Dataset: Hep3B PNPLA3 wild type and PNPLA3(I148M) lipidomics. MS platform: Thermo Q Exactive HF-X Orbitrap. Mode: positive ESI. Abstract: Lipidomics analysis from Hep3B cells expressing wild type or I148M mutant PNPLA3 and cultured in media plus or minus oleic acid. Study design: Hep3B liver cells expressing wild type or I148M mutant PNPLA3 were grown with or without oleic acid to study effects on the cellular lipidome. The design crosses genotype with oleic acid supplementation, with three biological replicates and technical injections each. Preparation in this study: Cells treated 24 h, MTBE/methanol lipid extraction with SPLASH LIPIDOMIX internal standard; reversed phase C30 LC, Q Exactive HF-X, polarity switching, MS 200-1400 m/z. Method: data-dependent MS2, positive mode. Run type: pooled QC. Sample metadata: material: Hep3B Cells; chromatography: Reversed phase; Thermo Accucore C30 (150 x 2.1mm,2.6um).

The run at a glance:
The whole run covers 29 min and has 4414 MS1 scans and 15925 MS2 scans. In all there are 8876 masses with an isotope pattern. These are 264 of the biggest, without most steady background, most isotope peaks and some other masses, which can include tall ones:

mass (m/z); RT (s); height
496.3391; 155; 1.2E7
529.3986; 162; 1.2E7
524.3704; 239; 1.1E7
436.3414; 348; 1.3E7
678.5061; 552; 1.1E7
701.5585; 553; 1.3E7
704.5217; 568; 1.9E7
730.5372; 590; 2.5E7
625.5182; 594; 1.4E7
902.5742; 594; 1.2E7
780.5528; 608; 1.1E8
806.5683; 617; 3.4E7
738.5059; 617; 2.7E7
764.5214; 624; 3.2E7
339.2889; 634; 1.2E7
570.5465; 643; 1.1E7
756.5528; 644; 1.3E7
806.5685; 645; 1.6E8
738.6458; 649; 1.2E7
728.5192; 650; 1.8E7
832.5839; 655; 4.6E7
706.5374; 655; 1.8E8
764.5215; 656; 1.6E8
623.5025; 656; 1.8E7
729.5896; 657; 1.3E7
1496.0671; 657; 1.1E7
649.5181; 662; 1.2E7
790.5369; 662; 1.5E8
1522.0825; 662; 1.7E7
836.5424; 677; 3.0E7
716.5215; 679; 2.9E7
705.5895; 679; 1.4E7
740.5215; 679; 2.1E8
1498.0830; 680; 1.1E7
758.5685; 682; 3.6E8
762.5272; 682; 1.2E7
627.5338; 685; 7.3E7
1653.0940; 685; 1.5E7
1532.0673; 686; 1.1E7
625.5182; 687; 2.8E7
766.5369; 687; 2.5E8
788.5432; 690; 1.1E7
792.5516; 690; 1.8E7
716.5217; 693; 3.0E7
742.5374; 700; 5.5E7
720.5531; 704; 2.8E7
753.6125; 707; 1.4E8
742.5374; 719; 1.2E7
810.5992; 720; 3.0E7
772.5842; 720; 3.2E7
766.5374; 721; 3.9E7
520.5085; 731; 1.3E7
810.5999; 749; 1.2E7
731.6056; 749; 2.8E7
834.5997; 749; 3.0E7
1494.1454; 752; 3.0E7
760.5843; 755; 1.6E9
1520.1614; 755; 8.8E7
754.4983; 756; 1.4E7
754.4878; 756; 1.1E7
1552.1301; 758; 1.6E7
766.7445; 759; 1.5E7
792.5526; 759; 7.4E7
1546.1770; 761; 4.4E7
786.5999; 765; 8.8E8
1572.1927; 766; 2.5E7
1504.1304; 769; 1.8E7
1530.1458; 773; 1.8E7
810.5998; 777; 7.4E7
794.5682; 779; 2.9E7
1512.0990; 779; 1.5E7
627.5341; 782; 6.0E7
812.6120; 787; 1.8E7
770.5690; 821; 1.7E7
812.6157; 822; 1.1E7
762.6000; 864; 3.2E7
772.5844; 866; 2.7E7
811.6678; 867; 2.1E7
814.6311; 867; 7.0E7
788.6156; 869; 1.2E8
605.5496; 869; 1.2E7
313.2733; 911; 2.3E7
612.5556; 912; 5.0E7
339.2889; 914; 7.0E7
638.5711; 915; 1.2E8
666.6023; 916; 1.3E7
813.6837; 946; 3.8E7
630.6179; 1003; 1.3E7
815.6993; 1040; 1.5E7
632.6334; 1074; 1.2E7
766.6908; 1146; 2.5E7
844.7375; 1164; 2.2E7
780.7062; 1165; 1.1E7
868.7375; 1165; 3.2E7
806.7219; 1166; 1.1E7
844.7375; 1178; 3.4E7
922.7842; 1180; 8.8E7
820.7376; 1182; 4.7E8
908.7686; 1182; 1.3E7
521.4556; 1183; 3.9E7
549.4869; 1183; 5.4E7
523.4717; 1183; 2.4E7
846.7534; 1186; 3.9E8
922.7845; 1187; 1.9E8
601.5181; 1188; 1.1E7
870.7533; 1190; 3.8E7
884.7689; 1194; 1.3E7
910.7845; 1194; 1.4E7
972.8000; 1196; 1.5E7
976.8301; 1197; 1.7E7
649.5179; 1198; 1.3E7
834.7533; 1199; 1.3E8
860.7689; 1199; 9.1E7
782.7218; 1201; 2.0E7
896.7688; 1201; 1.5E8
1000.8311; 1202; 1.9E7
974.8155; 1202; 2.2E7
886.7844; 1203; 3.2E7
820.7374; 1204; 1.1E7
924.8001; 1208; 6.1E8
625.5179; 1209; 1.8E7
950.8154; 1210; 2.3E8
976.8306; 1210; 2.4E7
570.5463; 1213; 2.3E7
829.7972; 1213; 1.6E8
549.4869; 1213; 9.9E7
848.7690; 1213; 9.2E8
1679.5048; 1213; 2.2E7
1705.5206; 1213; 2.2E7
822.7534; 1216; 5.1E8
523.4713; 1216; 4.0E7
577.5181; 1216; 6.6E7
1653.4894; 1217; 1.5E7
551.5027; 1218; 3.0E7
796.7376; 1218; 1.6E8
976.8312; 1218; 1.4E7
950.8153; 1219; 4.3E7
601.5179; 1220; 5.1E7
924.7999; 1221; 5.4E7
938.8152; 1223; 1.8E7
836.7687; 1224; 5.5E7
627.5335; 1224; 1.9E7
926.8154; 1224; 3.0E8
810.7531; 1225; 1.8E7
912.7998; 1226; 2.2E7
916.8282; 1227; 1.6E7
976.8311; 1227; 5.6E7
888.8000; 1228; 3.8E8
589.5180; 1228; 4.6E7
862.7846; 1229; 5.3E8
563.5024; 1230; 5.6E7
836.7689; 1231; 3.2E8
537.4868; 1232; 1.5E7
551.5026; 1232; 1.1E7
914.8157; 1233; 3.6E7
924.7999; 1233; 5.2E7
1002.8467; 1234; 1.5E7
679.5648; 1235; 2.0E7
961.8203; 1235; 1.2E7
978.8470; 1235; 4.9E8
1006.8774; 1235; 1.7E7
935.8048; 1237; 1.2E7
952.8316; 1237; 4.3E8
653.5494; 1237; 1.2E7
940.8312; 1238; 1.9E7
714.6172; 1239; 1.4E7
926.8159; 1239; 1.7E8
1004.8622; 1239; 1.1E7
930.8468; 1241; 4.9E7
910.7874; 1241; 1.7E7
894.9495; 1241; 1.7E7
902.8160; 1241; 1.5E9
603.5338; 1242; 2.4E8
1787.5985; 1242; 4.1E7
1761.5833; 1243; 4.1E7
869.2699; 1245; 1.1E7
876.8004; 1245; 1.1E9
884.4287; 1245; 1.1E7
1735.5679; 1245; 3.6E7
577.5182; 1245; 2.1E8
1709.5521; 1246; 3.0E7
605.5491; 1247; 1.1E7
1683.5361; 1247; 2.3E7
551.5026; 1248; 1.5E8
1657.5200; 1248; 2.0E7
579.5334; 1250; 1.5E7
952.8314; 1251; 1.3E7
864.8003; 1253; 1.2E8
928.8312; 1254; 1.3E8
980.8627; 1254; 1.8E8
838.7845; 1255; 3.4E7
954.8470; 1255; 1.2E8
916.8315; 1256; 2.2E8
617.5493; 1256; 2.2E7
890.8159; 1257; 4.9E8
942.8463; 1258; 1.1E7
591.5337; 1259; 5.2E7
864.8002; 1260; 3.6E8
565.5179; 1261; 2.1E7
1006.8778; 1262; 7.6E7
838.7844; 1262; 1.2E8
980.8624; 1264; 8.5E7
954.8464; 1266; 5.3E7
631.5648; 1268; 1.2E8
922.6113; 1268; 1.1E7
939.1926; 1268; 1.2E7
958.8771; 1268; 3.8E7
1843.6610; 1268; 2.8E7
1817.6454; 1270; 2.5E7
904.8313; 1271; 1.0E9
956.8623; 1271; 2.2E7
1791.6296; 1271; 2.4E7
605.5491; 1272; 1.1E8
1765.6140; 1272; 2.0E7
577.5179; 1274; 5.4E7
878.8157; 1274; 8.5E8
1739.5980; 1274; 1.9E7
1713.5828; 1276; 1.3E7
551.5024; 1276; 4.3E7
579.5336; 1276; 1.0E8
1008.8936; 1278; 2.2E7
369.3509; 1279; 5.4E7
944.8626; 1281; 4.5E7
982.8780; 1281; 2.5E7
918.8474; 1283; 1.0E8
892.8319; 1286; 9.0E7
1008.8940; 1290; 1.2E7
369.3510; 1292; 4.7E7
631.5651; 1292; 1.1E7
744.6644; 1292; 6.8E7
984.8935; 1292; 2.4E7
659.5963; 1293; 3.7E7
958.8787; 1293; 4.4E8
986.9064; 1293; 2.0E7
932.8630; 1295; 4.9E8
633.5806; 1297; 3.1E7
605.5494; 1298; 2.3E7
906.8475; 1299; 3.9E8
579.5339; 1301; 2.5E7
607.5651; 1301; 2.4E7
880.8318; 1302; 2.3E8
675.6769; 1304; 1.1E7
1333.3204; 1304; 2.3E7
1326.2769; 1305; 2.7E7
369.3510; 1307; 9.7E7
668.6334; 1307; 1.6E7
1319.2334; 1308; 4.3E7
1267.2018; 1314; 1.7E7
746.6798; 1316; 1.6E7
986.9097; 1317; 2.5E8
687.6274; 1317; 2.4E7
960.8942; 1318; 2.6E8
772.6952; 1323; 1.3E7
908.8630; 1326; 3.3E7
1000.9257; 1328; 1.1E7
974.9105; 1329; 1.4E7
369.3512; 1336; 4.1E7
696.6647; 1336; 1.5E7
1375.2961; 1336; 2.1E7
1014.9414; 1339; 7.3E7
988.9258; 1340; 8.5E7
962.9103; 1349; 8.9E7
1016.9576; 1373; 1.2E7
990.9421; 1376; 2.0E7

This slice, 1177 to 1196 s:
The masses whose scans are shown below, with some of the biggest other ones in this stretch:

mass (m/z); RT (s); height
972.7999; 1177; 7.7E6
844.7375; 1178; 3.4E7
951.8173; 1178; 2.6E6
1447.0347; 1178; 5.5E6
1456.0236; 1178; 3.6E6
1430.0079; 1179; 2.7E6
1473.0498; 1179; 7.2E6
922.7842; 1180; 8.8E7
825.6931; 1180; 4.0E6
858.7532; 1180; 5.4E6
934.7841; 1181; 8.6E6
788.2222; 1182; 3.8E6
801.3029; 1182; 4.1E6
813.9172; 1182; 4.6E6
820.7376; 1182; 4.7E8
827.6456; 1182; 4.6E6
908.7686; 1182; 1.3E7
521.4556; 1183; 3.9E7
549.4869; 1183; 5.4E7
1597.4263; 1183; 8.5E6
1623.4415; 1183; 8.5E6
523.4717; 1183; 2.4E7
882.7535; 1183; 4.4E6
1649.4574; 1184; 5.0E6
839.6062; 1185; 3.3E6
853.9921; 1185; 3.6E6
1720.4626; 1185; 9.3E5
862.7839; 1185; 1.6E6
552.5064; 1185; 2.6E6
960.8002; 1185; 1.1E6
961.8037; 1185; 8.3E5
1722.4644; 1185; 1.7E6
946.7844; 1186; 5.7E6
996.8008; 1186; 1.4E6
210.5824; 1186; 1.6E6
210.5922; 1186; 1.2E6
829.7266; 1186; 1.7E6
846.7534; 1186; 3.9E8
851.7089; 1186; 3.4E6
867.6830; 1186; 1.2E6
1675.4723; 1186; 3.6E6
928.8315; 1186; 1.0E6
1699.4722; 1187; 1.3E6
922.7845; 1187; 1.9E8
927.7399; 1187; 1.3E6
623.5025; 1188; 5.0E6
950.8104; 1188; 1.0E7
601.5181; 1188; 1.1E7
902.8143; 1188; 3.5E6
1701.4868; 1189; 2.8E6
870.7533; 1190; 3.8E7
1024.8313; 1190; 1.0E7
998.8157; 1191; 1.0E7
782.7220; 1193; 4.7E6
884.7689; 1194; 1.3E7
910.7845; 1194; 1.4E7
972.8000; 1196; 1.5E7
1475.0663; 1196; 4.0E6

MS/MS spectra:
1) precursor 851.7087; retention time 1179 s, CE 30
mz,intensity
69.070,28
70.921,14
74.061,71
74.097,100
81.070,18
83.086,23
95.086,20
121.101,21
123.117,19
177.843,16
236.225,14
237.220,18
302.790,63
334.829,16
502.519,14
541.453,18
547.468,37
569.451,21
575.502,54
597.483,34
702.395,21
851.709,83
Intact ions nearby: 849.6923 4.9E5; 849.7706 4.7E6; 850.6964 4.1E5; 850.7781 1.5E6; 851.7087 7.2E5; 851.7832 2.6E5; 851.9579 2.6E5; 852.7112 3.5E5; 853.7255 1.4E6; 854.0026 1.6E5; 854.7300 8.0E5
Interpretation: Tentative composition C53H96NaO6+. Another ion of the same compound would help confirm this.

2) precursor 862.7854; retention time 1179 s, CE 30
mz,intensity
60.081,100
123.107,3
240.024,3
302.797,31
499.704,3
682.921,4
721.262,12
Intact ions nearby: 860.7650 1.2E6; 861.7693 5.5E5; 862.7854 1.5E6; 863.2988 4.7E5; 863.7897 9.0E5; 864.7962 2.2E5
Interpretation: Tentative composition C54H104NO6+.
Assigned peaks:
- 60.081 C3H10N+

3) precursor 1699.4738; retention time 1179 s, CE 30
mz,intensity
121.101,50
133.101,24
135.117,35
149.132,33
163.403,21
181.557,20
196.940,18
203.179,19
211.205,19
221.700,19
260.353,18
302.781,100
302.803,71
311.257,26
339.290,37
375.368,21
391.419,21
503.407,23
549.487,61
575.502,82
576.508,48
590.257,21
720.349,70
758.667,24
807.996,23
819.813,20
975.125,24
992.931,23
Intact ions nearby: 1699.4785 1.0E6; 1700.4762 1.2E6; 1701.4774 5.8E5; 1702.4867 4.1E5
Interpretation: Tentative composition C108H196NO12+. Another ion of the same compound would help confirm this. Much of the strong signal is not assigned to this ion.

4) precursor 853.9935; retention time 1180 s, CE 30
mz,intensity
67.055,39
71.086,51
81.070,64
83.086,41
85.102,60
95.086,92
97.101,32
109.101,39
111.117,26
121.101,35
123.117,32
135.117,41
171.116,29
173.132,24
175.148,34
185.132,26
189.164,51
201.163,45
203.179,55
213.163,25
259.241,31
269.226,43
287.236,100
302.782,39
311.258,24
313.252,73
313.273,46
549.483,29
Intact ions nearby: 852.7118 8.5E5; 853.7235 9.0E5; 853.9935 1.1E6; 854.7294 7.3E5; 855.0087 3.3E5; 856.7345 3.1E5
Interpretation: Not annotated.

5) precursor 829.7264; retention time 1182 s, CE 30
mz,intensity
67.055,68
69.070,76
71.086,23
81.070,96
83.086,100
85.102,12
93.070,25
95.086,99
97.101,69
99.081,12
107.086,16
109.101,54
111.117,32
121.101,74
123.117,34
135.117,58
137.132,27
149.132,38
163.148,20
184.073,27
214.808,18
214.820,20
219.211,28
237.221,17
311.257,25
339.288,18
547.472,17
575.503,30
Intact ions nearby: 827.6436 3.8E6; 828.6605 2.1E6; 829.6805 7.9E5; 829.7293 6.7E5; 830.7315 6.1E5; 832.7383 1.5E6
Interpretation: Comes out with scan 1, and the two masses fit one molecule, C53H96O6, as [M+Na]+ there and [M+H]+ here. That would make the ion C53H97O6+.
Assigned peaks:
- 67.055 C5H7+
- 69.070 C5H9+
- 71.086 C5H11+
- 81.070 C6H9+
- 83.086 C6H11+
- 85.102 C6H13+
- 93.070 C7H9+
- 95.086 C7H11+
- 97.101 C7H13+
- 99.081 C6H11O+
- 107.086 C8H11+
- 109.101 C8H13+
- 111.117 C8H15+
- 121.101 C9H13+
- 123.117 C9H15+
- 135.117 C10H15+
- 137.132 C10H17+
- 149.132 C11H17+
- 163.148 C12H19+
- 219.211 C16H27+
- 237.221 C16H29O+
- 547.472 C35H63O4+
- 575.503 C37H67O4+

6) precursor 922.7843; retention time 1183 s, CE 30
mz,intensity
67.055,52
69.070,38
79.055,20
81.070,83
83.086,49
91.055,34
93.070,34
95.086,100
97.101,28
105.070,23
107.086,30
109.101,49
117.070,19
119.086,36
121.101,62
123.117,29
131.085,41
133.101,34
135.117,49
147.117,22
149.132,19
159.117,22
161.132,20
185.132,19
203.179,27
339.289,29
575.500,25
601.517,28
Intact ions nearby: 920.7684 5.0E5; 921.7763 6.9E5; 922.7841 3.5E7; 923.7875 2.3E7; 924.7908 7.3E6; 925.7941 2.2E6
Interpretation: Tentative composition C59H104NO6+.
Assigned peaks:
- 67.055 C5H7+
- 69.070 C5H9+
- 79.055 C6H7+
- 81.070 C6H9+
- 83.086 C6H11+
- 91.055 C7H7+
- 93.070 C7H9+
- 95.086 C7H11+
- 97.101 C7H13+
- 105.070 C8H9+
- 107.086 C8H11+
- 109.101 C8H13+
- 117.070 C9H9+
- 119.086 C9H11+
- 121.101 C9H13+
- 123.117 C9H15+
- 131.085 C10H11+
- 133.101 C10H13+
- 135.117 C10H15+
- 147.117 C11H15+
- 149.132 C11H17+
- 159.117 C12H15+
- 161.132 C12H17+
- 185.132 C14H17+
- 203.179 C15H23+

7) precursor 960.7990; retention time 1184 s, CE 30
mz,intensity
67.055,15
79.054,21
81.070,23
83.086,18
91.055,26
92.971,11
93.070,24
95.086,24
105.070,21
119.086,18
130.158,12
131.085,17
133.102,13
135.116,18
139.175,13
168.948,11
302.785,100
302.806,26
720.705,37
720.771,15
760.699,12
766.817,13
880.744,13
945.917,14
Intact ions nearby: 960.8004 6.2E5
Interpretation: Not annotated.

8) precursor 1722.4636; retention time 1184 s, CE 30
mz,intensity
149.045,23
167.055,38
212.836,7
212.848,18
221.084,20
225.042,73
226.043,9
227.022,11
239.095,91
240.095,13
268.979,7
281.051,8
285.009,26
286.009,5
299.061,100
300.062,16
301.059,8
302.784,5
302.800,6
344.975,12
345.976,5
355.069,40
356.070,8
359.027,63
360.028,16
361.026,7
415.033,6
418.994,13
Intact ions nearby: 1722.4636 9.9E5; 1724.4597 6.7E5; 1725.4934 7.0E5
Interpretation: Likely siloxane background ion.

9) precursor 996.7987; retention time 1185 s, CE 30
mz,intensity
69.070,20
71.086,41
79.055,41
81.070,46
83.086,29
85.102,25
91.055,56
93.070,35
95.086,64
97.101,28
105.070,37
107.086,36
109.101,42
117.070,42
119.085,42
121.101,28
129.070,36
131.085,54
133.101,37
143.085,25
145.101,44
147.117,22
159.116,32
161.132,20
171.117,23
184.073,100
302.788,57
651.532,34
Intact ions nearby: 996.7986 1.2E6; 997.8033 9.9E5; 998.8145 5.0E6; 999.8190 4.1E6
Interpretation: No confident match or formula.

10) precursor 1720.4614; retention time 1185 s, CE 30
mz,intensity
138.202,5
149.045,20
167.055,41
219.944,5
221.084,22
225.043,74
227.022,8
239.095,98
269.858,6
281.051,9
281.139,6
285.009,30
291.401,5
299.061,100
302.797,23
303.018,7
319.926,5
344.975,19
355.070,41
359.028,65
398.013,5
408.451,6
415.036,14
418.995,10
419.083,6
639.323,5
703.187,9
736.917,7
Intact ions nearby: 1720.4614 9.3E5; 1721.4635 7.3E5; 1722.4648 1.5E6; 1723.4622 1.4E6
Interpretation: Likely siloxane background ion.

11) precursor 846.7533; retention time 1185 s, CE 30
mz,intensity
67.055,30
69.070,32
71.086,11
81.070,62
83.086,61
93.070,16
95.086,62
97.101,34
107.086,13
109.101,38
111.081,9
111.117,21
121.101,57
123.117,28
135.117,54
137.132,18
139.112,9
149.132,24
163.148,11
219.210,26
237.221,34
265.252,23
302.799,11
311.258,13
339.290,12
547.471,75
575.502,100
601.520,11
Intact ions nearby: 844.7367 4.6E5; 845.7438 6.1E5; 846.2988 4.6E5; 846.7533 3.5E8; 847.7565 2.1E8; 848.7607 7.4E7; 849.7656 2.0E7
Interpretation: Appears at about the same time as scan 5, and together they fit one molecule, C53H96O6, as [M+H]+ there and [M+NH4]+ here. triacylglycerol; TG 50:3; C53H96O6; [M+NH4]+.
Assigned peaks:
- 67.055 C5H7+
- 69.070 C5H9+
- 71.086 C5H11+
- 81.070 C6H9+
- 83.086 C6H11+
- 93.070 C7H9+
- 95.086 C7H11+
- 97.101 C7H13+
- 107.086 C8H11+
- 109.101 C8H13+
- 111.081 C7H11O+
- 111.117 C8H15+
- 121.101 C9H13+
- 123.117 C9H15+
- 135.117 C10H15+
- 137.132 C10H17+
- 139.112 C9H15O+
- 149.132 C11H17+
- 163.148 C12H19+
- 219.210 C16H27+
- 237.221 C16H29O+
- 311.258 C19H35O3+
- 339.290 C21H39O3+
- 601.520 C39H69O4+

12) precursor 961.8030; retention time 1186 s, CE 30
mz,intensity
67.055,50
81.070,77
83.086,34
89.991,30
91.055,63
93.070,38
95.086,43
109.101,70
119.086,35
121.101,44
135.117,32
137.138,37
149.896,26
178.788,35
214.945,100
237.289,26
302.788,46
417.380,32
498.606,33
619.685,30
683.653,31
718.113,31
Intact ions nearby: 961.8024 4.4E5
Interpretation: Tentative composition C57H110NaO9+.
Assigned peaks:
- 67.055 C5H7+
- 81.070 C6H9+
- 83.086 C6H11+
- 91.055 C7H7+
- 93.070 C7H9+
- 95.086 C7H11+
- 109.101 C8H13+
- 119.086 C9H11+
- 121.101 C9H13+
- 135.117 C10H15+

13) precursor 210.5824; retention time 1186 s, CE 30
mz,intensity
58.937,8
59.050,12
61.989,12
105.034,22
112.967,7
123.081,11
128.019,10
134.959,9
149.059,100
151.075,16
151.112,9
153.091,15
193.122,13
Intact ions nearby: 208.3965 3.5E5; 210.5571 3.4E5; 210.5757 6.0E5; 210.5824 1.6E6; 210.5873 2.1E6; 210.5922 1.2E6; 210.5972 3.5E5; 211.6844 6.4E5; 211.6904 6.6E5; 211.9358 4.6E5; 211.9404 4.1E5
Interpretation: No annotation. The spectrum may be mixed.

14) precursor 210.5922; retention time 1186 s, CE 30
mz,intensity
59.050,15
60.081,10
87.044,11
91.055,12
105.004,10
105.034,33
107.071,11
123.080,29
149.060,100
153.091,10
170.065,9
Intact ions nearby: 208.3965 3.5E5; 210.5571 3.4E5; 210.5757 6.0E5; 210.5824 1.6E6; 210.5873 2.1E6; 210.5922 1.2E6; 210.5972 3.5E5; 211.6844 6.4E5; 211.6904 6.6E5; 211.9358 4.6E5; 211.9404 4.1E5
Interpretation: Unknown. The spectrum may be mixed.

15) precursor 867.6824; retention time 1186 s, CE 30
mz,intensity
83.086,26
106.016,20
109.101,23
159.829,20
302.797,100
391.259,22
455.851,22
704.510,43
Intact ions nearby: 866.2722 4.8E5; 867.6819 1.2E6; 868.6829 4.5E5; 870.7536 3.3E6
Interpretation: Elutes with scan 11, and the two masses fit one molecule, C53H96O6, as [M+NH4]+ there and [M+K]+ here. So this ion is probably C53H96KO6+.

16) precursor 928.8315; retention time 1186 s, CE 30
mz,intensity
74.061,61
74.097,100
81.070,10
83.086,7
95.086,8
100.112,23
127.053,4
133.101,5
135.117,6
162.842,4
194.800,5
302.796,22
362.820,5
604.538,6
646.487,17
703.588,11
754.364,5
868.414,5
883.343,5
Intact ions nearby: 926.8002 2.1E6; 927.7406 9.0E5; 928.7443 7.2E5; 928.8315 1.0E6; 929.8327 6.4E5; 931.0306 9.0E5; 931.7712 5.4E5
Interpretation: Ion formula C59H110NO6+; adduct and structure open. Class: Glycerolipids.
Assigned peaks:
- 81.070 C6H9+
- 83.086 C6H11+
- 95.086 C7H11+
- 133.101 C10H13+
- 135.117 C10H15+
- 703.588 C44H79O6+

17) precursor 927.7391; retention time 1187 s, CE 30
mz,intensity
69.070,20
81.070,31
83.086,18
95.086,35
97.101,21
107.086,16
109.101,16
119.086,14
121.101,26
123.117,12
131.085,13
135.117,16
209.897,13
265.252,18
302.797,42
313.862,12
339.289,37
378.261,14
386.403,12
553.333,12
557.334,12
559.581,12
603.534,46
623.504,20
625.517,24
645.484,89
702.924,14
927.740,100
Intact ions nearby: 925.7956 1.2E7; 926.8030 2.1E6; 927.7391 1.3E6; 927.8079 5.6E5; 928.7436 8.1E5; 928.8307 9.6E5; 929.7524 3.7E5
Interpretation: Ion formula C59H100NaO6+; adduct and structure open. A better scan would help confirm this.
Assigned peaks:
- 69.070 C5H9+
- 81.070 C6H9+
- 83.086 C6H11+
- 95.086 C7H11+
- 97.101 C7H13+
- 107.086 C8H11+
- 109.101 C8H13+
- 119.086 C9H11+
- 121.101 C9H13+
- 123.117 C9H15+
- 131.085 C10H11+
- 135.117 C10H15+
- 265.252 C18H33O+
- 339.289 C21H39O3+
- 559.581 C37H76NaO+
- 603.534 C37H72NaO4+
- 625.517 C39H70NaO4+
- 927.740 C59H100NaO6+ (precursor)

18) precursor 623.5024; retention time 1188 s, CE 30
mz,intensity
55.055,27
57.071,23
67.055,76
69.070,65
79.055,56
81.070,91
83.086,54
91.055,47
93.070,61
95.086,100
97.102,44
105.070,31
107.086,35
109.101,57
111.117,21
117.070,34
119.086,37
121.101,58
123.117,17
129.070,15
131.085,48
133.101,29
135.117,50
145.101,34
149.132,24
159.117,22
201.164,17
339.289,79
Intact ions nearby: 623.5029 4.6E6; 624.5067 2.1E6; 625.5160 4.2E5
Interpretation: Tentative composition C39H68NaO4+. Another ion of the same compound would help confirm this.
Assigned peaks:
- 55.055 C4H7+
- 57.071 C4H9+
- 67.055 C5H7+
- 69.070 C5H9+
- 79.055 C6H7+
- 81.070 C6H9+
- 83.086 C6H11+
- 91.055 C7H7+
- 93.070 C7H9+
- 95.086 C7H11+
- 97.102 C7H13+
- 105.070 C8H9+
- 107.086 C8H11+
- 109.101 C8H13+
- 111.117 C8H15+
- 117.070 C9H9+
- 119.086 C9H11+
- 121.101 C9H13+
- 123.117 C9H15+
- 129.070 C10H9+
- 131.085 C10H11+
- 133.101 C10H13+
- 135.117 C10H15+
- 145.101 C11H13+
- 149.132 C11H17+
- 159.117 C12H15+
- 201.164 C15H21+

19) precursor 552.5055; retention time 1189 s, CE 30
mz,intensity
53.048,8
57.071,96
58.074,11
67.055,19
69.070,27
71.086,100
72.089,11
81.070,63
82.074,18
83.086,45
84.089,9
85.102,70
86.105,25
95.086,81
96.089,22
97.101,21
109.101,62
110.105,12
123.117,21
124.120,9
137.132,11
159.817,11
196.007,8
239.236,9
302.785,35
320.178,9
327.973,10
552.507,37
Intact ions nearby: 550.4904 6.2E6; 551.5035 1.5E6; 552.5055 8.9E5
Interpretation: Unassigned.

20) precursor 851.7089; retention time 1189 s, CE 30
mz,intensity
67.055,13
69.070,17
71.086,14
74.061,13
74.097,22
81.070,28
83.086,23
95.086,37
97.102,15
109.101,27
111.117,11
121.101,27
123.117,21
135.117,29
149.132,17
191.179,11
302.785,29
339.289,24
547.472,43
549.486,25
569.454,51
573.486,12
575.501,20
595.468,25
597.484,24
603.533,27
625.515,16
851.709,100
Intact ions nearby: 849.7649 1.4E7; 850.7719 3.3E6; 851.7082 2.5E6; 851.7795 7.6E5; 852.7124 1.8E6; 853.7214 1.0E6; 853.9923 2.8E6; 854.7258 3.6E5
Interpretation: Comes out with scan 11, and together they fit one molecule, C53H96O6, as [M+NH4]+ there and [M+Na]+ here. That would make the ion C53H96NaO6+.
Assigned peaks:
- 67.055 C5H7+
- 69.070 C5H9+
- 71.086 C5H11+
- 81.070 C6H9+
- 83.086 C6H11+
- 95.086 C7H11+
- 97.102 C7H13+
- 109.101 C8H13+
- 111.117 C8H15+
- 121.101 C9H13+
- 123.117 C9H15+
- 135.117 C10H15+
- 149.132 C11H17+
- 191.179 C14H23+
- 549.486 C33H66NaO4+
- 569.454 C35H62NaO4+
- 573.486 C35H66NaO4+
- 575.501 C35H68NaO4+
- 603.533 C37H72NaO4+
- 851.709 C53H96NaO6+ (precursor)

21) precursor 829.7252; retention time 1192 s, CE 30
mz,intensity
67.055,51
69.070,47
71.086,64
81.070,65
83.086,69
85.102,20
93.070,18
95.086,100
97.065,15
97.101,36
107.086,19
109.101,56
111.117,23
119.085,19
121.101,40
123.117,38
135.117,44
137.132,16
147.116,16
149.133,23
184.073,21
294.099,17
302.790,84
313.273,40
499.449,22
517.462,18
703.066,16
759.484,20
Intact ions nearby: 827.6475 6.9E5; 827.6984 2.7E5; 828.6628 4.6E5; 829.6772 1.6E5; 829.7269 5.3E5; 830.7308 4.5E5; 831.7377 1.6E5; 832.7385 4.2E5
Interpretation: Elutes with scan 11, and together they fit one molecule, C53H96O6, as [M+NH4]+ there and [M+H]+ here. That would make the ion C53H97O6+.
Assigned peaks:
- 67.055 C5H7+
- 69.070 C5H9+
- 71.086 C5H11+
- 81.070 C6H9+
- 83.086 C6H11+
- 85.102 C6H13+
- 93.070 C7H9+
- 95.086 C7H11+
- 97.065 C6H9O+
- 97.101 C7H13+
- 107.086 C8H11+
- 109.101 C8H13+
- 111.117 C8H15+
- 119.085 C9H11+
- 121.101 C9H13+
- 123.117 C9H15+
- 135.117 C10H15+
- 137.132 C10H17+
- 147.116 C11H15+
- 149.133 C11H17+
- 313.273 C19H37O3+
- 517.462 C34H61O3+

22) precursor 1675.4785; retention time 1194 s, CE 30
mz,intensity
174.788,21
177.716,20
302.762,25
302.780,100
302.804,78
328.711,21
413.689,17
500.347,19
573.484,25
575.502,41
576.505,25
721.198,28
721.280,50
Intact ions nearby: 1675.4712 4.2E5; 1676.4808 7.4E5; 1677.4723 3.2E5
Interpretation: Appears at about the same time as scan 11, and together they fit one molecule, C53H96O6, as [M+NH4]+ there and [2M+NH4]+ here. The ion is then C106H196NO12+.

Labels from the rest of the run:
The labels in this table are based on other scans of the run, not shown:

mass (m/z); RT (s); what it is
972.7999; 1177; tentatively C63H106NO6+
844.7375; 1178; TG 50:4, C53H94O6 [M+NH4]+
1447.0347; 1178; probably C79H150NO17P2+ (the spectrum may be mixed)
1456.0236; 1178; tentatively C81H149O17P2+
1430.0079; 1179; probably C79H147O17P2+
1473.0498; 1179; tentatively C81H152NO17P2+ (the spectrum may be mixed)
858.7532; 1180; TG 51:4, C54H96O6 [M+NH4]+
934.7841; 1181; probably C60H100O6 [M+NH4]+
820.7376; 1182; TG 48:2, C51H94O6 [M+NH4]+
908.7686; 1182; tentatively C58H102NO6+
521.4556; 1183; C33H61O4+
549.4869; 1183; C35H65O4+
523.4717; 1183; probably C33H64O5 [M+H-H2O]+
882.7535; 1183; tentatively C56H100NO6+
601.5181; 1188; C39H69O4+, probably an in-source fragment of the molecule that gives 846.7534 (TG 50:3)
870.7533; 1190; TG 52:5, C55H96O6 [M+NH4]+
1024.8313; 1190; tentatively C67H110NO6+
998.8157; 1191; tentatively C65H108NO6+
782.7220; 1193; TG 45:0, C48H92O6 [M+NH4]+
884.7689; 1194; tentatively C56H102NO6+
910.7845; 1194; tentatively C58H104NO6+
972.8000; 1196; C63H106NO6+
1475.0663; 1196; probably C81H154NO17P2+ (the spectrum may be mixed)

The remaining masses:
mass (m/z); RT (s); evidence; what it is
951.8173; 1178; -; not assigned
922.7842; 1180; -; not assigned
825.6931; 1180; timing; probably [M+Na]+ of the molecule that gives 820.7376 (TG 48:2)
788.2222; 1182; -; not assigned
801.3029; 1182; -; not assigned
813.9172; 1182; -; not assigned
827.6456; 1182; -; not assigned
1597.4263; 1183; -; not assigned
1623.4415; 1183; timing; probably [2M+NH4]+ of the molecule that gives 820.7376 (TG 48:2)
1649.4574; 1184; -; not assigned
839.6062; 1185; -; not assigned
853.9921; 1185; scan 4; not assigned
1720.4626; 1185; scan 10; probably a siloxane background ion
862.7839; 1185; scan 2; tentatively C54H104NO6+
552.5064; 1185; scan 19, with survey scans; probably an isotope peak of 551.5023
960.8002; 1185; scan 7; not assigned
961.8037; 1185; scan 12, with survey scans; probably an isotope peak of 960.8002, and not the ion that its scan alone suggests
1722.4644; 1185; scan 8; probably a siloxane background ion
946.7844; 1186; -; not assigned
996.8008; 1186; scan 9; not assigned
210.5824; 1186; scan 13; not assigned
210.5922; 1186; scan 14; not assigned
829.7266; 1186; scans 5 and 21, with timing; probably [M+H]+ of the molecule that gives 846.7534 (TG 50:3)
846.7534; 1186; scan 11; TG 50:3, C53H96O6 [M+NH4]+
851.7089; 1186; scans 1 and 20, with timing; probably [M+Na]+ of the molecule that gives 846.7534 (TG 50:3)
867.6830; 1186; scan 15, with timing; probably [M+K]+ of the molecule that gives 846.7534 (TG 50:3)
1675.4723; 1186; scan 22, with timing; probably [2M+NH4]+ of the molecule that gives 846.7534 (TG 50:3)
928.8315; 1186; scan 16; C59H110NO6+
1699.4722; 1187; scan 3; tentatively C108H196NO12+ (the spectrum may be mixed)
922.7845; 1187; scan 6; tentatively C59H104NO6+
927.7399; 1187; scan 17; probably C59H100NaO6+
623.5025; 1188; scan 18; tentatively C39H68NaO4+
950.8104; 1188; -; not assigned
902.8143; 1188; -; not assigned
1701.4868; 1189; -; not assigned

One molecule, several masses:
- At 1182 s, 3 masses probably come from one molecule, TG 48:2 (C51H94O6): 820.7376 [M+NH4]+, 825.6931 [M+Na]+ and 1623.4415 [2M+NH4]+.
- At 1186 s, 6 masses probably come from one molecule, TG 50:3 (C53H96O6): 846.7534 [M+NH4]+, 829.7266 [M+H]+, 851.7089 [M+Na]+, 867.6830 [M+K]+, 1675.4723 [2M+NH4]+ and 601.5181 fragment.